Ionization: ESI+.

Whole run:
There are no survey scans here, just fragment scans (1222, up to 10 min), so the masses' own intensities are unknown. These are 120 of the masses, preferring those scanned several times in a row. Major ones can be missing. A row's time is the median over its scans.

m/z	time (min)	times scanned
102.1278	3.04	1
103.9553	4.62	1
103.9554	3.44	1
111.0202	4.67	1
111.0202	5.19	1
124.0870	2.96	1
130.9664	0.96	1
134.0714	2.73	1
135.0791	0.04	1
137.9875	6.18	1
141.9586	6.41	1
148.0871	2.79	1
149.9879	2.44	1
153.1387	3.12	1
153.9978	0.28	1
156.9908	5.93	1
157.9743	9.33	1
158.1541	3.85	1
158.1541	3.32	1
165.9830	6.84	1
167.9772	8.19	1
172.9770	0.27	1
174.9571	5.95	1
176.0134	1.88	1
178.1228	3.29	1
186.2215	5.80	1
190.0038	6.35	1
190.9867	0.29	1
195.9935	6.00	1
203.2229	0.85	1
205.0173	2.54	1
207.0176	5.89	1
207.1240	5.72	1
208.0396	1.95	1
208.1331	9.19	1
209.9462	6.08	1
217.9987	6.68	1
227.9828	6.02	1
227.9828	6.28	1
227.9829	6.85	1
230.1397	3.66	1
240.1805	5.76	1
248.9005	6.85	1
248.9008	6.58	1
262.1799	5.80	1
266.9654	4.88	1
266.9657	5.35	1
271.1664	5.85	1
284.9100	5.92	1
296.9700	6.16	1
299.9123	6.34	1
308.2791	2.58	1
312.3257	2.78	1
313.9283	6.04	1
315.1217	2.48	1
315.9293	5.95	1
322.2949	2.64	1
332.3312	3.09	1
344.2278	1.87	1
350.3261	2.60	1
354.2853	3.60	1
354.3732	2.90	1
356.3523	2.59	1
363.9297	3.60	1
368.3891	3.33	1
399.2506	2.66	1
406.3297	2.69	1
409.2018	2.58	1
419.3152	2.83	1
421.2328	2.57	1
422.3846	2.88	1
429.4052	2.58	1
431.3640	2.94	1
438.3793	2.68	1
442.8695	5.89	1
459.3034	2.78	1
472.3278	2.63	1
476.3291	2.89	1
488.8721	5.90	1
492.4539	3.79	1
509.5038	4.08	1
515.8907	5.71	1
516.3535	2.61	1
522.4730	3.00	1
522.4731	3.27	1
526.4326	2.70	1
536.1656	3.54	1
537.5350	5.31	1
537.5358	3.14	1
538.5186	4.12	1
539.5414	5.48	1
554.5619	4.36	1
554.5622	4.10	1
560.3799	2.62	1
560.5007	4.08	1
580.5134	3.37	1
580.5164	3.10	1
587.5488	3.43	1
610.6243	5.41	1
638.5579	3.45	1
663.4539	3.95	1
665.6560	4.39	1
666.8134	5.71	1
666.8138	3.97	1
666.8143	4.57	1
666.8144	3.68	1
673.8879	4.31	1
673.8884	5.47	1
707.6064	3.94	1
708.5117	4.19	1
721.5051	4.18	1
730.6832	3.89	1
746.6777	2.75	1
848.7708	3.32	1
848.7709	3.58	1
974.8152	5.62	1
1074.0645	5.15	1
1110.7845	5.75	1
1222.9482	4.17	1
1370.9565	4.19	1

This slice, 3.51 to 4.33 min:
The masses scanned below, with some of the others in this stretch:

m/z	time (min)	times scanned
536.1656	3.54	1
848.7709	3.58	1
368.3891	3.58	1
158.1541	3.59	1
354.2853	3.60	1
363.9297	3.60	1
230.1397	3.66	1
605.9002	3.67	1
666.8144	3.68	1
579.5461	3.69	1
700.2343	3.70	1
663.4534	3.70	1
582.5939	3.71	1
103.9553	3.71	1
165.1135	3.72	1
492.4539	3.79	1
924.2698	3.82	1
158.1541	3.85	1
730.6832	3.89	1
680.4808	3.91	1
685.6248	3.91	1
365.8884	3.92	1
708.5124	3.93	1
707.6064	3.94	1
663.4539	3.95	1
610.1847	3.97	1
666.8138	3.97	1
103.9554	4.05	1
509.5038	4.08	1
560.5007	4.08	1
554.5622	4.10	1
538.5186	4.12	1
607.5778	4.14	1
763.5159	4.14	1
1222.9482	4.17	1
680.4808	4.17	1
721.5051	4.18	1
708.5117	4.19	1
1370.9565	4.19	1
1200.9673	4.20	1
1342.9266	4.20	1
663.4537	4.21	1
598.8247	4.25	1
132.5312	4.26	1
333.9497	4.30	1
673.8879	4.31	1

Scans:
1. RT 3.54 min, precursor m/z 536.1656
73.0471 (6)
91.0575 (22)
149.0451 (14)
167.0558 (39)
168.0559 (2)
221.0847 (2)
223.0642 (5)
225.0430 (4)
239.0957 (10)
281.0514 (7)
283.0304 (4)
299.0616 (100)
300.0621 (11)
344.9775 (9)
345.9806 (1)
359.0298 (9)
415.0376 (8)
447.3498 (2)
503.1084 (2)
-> Likely siloxane background ion. Confidence 0.95.

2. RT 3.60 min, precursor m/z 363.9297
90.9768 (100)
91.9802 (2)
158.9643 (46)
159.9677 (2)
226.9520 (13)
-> Likely inorganic or metal-containing ion. Confidence 0.80.

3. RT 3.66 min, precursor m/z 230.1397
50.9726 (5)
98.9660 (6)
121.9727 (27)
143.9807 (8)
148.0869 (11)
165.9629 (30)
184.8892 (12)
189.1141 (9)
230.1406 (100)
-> Best ion formula, uncertain: C12H16N5+. This spectrum alone may not be enough to confirm it.

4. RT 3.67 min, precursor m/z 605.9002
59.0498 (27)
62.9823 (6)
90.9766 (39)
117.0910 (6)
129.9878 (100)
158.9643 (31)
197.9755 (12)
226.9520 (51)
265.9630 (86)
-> Likely inorganic or metal-containing ion. Confidence 0.80.

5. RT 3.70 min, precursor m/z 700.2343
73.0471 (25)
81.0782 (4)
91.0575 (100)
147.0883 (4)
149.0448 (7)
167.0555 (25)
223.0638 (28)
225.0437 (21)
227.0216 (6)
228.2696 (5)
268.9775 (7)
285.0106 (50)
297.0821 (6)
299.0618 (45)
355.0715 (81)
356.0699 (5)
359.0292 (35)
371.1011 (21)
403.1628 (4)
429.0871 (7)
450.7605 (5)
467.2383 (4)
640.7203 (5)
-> Likely siloxane background ion. Confidence 0.95.

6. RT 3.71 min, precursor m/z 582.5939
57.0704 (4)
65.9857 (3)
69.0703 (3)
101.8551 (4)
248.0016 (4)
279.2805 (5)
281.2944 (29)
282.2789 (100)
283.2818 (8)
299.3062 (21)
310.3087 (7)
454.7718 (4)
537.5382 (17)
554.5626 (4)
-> Tentatively N-[2-(hexadecanoylamino)ethyl]octadecanamide, CCCCCCCCCCCCCCCCCC(=O)NCCNC(=O)CCCCCCCCCCCCCCC or a related isomer (C36H72N2O2, [M+NH4]+). Confidence 0.63.
Assigned peaks:
- 57.0704 C4H9+
- 279.2805 C18H35N2+
- 281.2944 C18H37N2+
- 282.2789 C18H36NO+
- 299.3062 C18H39N2O+
- 537.5382 C34H69N2O2+ loss of C2H7N

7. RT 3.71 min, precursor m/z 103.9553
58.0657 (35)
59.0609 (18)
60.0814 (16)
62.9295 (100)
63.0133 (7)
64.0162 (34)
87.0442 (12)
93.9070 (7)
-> No formula scored well. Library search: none.

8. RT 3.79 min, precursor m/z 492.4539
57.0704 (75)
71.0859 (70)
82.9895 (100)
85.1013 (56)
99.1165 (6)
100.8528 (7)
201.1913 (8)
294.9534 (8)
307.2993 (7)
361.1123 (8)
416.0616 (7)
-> No formula scored well. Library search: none.

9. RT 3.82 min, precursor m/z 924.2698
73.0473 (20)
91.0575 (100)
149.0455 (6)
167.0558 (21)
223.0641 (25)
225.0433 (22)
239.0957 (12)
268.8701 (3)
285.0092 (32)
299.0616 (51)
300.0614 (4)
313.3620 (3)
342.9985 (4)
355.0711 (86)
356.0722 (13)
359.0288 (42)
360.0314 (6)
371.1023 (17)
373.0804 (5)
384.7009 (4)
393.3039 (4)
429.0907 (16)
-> Likely siloxane background ion. Confidence 0.95.

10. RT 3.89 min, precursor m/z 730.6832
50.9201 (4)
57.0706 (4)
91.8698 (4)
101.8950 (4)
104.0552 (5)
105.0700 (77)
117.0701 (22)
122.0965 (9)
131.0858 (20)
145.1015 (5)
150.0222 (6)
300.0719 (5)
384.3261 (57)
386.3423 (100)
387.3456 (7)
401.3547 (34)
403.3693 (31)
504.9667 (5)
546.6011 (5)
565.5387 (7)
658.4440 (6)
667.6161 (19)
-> Tentative formulas, best first: C44H93NO4P+, score 0.27. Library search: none.

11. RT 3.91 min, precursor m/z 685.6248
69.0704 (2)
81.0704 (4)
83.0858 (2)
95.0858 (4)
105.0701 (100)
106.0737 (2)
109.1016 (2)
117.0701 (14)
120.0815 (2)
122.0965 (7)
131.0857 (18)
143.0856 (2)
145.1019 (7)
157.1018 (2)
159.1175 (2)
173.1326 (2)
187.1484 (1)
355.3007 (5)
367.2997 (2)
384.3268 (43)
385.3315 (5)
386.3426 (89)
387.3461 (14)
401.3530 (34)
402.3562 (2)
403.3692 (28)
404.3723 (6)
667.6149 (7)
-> Ion C44H81N2O3+, likely [M+H]+ of C44H80N2O3; structure open. Confidence 0.83.
Assigned peaks:
- 105.0701 C8H9+
- 117.0701 C9H9+
- 122.0965 C8H12N+
- 131.0857 C10H11+
- 145.1019 C11H13+
- 355.3007 C25H39O+
- 384.3268 C26H42NO+
- 386.3426 C26H44NO+
- 401.3530 C26H45N2O+
- 403.3692 C26H47N2O+
- 667.6149 C44H79N2O2+ loss of H2O

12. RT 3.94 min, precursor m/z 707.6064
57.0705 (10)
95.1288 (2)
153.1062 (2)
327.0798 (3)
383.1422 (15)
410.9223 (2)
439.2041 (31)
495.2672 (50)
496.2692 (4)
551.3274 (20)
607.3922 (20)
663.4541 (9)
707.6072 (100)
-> Comes out with scan 11, and together they fit one molecule, C44H80N2O3, as [M+H]+ there and [M+Na]+ here. The ion is then C44H80N2NaO3+.

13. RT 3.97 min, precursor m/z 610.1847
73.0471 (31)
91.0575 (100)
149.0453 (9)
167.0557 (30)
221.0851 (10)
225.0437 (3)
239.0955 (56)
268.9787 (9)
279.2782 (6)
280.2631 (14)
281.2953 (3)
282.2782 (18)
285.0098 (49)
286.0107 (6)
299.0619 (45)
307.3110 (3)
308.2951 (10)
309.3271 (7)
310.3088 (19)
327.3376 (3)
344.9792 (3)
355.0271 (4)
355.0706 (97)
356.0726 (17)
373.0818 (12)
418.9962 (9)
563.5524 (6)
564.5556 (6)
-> Likely siloxane background ion. Confidence 0.95.

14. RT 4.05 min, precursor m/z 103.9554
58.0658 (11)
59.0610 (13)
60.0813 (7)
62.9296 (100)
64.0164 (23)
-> No formula scored well. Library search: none.

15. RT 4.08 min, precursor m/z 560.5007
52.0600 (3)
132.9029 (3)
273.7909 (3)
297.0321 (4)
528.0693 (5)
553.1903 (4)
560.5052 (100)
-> The ion is C34H67NNaO3+. Another ion of the same compound would help confirm this.

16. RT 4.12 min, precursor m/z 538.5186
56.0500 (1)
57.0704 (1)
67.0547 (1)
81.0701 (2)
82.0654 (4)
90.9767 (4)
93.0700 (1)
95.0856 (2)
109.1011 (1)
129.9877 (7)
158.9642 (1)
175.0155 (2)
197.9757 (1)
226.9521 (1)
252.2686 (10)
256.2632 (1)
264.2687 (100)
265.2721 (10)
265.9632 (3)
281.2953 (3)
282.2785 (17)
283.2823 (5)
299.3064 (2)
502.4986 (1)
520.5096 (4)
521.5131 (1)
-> The fragments point to ceramide: Cer 18:1;O2/16:0, C34H67NO3, [M+H]+.
Assigned peaks:
- 252.2686 C17H34N+
- 264.2687 C18H34N+
- 282.2785 C18H36NO+

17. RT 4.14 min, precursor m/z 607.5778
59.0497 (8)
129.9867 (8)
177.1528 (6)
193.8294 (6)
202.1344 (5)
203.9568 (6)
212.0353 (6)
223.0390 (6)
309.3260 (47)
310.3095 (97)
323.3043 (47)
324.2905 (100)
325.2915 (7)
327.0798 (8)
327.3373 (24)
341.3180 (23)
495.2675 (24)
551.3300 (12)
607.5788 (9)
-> Ion C38H75N2O3+, likely [M+H]+ of C38H74N2O3; structure open. Confidence 0.88.
Assigned peaks:
- 59.0497 C3H7O+
- 309.3260 C20H41N2+
- 310.3095 C20H40NO+
- 324.2905 C20H38NO2+
- 327.3373 C20H43N2O+
- 341.3180 C20H41N2O2+
- 607.5788 C38H75N2O3+ precursor

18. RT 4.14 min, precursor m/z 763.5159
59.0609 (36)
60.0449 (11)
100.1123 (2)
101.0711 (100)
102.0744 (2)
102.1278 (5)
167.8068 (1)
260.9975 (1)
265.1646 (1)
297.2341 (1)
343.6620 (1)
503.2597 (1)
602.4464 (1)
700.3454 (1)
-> No formula scored well. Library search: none.

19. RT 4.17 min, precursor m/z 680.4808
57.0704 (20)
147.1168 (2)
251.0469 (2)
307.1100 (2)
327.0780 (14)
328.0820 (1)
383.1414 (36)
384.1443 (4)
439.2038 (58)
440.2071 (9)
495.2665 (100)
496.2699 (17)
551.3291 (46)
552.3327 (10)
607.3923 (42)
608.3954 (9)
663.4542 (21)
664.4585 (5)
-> Likely Tris(2,4-di-tert-butylphenyl)phosphate, CC(C)(C)c1ccc(OP(=O)(Oc2ccc(C(C)(C)C)cc2C(C)(C)C)Oc2ccc(C(C)(C)C)cc2C(C)(C)C)c(C(C)(C)C)c1 (C42H63O4P, [M+NH4]+). Confidence 0.86.
Assigned peaks:
- 57.0704 C4H9+ (piece *C(C)(C)C)
- 327.0780 C18H16O4P+
- 383.1414 C22H24O4P+
- 439.2038 C26H32O4P+
- 495.2665 C30H40O4P+ loss of C12H27N
- 551.3291 C34H48O4P+ loss of C8H19N
- 607.3923 C38H56O4P+ loss of C4H11N
- 663.4542 C42H64O4P+ loss of NH3
Candidates for C42H63O4P [M+NH4]+, with the chance of each:
- Tris(2,4-di-tert-butylphenyl)phosphate, CC(C)(C)c1ccc(OP(=O)(Oc2ccc(C(C)(C)C)cc2C(C)(C)C)Oc2ccc(C(C)(C)C)cc2C(C)(C)C)c(C(C)(C)C)c1 86%
- something else 14%

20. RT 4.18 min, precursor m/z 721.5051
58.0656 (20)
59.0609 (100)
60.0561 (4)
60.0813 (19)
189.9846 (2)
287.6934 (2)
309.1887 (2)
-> Best ion formula, uncertain: C44H70N2O4P+. Another ion of the same compound would help confirm this. Confidence 0.85.
Assigned peaks:
- 58.0656 C3H8N+
- 59.0609 C2H7N2+
- 60.0813 C3H10N+

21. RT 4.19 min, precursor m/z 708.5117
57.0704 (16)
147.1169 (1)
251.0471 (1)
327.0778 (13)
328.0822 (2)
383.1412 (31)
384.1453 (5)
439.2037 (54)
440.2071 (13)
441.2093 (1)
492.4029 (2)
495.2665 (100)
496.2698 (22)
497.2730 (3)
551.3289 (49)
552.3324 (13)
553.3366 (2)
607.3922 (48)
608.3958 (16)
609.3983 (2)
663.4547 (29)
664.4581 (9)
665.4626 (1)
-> Precursor loses C2H7N to 663.4547. No formula scored well. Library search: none.

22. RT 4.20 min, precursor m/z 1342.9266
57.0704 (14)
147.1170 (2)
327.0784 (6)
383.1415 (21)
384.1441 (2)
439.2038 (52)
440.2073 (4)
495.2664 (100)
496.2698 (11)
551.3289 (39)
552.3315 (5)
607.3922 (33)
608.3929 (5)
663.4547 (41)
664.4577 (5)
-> Appears at about the same time as scan 19, and the two masses fit one molecule, C42H63O4P, as [M+NH4]+ there and [2M+NH4]+ here. Likely Tris(2,4-di-tert-butylphenyl)phosphate, CC(C)(C)c1ccc(OP(=O)(Oc2ccc(C(C)(C)C)cc2C(C)(C)C)Oc2ccc(C(C)(C)C)cc2C(C)(C)C)c(C(C)(C)C)c1 (C42H63O4P, [2M+NH4]+). Confidence 0.80. Class: Organic phosphoric acids and derivatives. Another ion of the same compound would help confirm this.
Assigned peaks:
- 57.0704 C4H9+ (piece *C(C)(C)C)
- 327.0784 C18H16O4P+
- 383.1415 C22H24O4P+
- 439.2038 C26H32O4P+

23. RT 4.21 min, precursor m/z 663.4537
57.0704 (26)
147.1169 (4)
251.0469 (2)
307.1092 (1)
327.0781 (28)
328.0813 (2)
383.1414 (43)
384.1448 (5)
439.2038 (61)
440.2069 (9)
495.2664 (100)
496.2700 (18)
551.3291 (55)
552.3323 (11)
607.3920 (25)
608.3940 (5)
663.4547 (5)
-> Appears at about the same time as scan 19, and the two masses fit one molecule, C42H63O4P, as [M+NH4]+ there and [M+H]+ here. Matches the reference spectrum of Tris(2,4-di-tert-butylphenyl)phosphate. Formula C42H63O4P, ion [M+H]+, structure CC(C)(C)c1ccc(OP(=O)(Oc2ccc(C(C)(C)C)cc2C(C)(C)C)Oc2ccc(C(C)(C)C)cc2C(C)(C)C)c(C(C)(C)C)c1.
Assigned peaks:
- 327.0781 C18H16O4P+
- 383.1414 C22H24O4P+
- 439.2038 C26H32O4P+
- 495.2664 C30H40O4P+ loss of C12H24
- 551.3291 C34H48O4P+ loss of C8H16
- 607.3920 C38H56O4P+ loss of C4H8
- 663.4547 C42H64O4P+ precursor

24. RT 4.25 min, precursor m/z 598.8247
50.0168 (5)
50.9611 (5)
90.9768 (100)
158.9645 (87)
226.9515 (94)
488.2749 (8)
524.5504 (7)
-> Likely inorganic or metal-containing ion. This scan alone may not settle the call. Confidence 0.65.

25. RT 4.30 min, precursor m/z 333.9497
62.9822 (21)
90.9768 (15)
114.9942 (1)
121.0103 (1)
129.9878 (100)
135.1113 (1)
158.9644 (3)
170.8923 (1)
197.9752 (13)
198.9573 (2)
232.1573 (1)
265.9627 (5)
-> Likely inorganic or metal-containing ion. Confidence 0.80.

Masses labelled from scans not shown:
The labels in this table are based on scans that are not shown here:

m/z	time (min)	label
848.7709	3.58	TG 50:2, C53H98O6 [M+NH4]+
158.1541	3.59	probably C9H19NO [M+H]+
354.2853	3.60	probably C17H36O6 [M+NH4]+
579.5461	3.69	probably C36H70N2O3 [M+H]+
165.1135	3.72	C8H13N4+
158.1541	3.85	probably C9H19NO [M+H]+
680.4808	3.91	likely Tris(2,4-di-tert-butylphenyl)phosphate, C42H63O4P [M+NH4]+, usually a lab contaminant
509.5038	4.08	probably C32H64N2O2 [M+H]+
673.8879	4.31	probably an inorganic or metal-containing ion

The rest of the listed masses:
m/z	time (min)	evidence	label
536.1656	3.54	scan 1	probably a siloxane background ion
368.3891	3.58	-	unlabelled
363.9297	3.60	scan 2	probably an inorganic or metal-containing ion
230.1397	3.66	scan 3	tentatively C12H16N5+
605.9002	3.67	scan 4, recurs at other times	probably an inorganic or metal-containing ion (perhaps background, or a peak's tail)
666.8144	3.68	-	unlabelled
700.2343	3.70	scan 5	probably a siloxane background ion
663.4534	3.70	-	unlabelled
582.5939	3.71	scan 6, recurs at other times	tentatively N-[2-(hexadecanoylamino)ethyl]octadecanamide or an isomer, C36H72N2O2 [M+NH4]+, usually a lab contaminant (perhaps background, or a peak's tail)
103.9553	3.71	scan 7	unlabelled
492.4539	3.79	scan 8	unlabelled
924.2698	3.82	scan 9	probably a siloxane background ion
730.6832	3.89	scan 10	unlabelled
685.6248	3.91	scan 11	probably C44H80N2O3 [M+H]+
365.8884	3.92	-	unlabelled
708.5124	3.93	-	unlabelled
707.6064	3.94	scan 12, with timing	probably [M+Na]+ of the molecule that gives 685.6248 (C44H80N2O3)
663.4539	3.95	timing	probably [M+H]+ of the molecule that gives 680.4808 (likely Tris(2,4-di-tert-butylphenyl)phosphate), usually a lab contaminant
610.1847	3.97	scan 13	probably a siloxane background ion
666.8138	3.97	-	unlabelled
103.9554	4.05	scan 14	unlabelled
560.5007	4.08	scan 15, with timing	probably [M+Na]+ of the molecule that gives 538.5186 (Cer 18:1;O2/16:0)
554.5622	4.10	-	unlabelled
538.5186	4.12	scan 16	Cer 18:1;O2/16:0, C34H67NO3 [M+H]+
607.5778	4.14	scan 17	probably C38H74N2O3 [M+H]+
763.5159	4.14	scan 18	unlabelled
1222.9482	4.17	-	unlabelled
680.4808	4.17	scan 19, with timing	probably [M+NH4]+ of the molecule that gives 663.4537 (putatively Tris(2,4-di-tert-butylphenyl)phosphate), usually a lab contaminant
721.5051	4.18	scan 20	tentatively C44H70N2O4P+
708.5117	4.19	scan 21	unlabelled
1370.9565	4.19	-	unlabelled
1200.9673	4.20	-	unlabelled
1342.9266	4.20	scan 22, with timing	probably [2M+NH4]+ of the molecule that gives 663.4537 (putatively Tris(2,4-di-tert-butylphenyl)phosphate), usually a lab contaminant
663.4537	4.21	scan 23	putatively Tris(2,4-di-tert-butylphenyl)phosphate, C42H63O4P [M+H]+, usually a lab contaminant
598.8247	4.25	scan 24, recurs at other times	probably an inorganic or metal-containing ion (perhaps background, or a peak's tail)
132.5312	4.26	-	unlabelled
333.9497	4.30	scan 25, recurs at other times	probably an inorganic or metal-containing ion (perhaps background, or a peak's tail)

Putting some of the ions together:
- At 3.91 min, 2 masses probably come from one molecule, likely Tris(2,4-di-tert-butylphenyl)phosphate (C42H63O4P), usually a lab contaminant: 680.4808 [M+NH4]+ and 663.4539 [M+H]+.
- At 3.91 min, 2 masses probably come from one molecule, C44H80N2O3: 685.6248 [M+H]+ and 707.6064 [M+Na]+.
- At 4.12 min, 2 masses probably come from one molecule, Cer 18:1;O2/16:0 (C34H67NO3): 538.5186 [M+H]+ and 560.5007 [M+Na]+.
- At 4.21 min, 3 masses probably come from one molecule, putatively Tris(2,4-di-tert-butylphenyl)phosphate (C42H63O4P), usually a lab contaminant: 663.4537 [M+H]+, 680.4808 [M+NH4]+ and 1342.9266 [2M+NH4]+.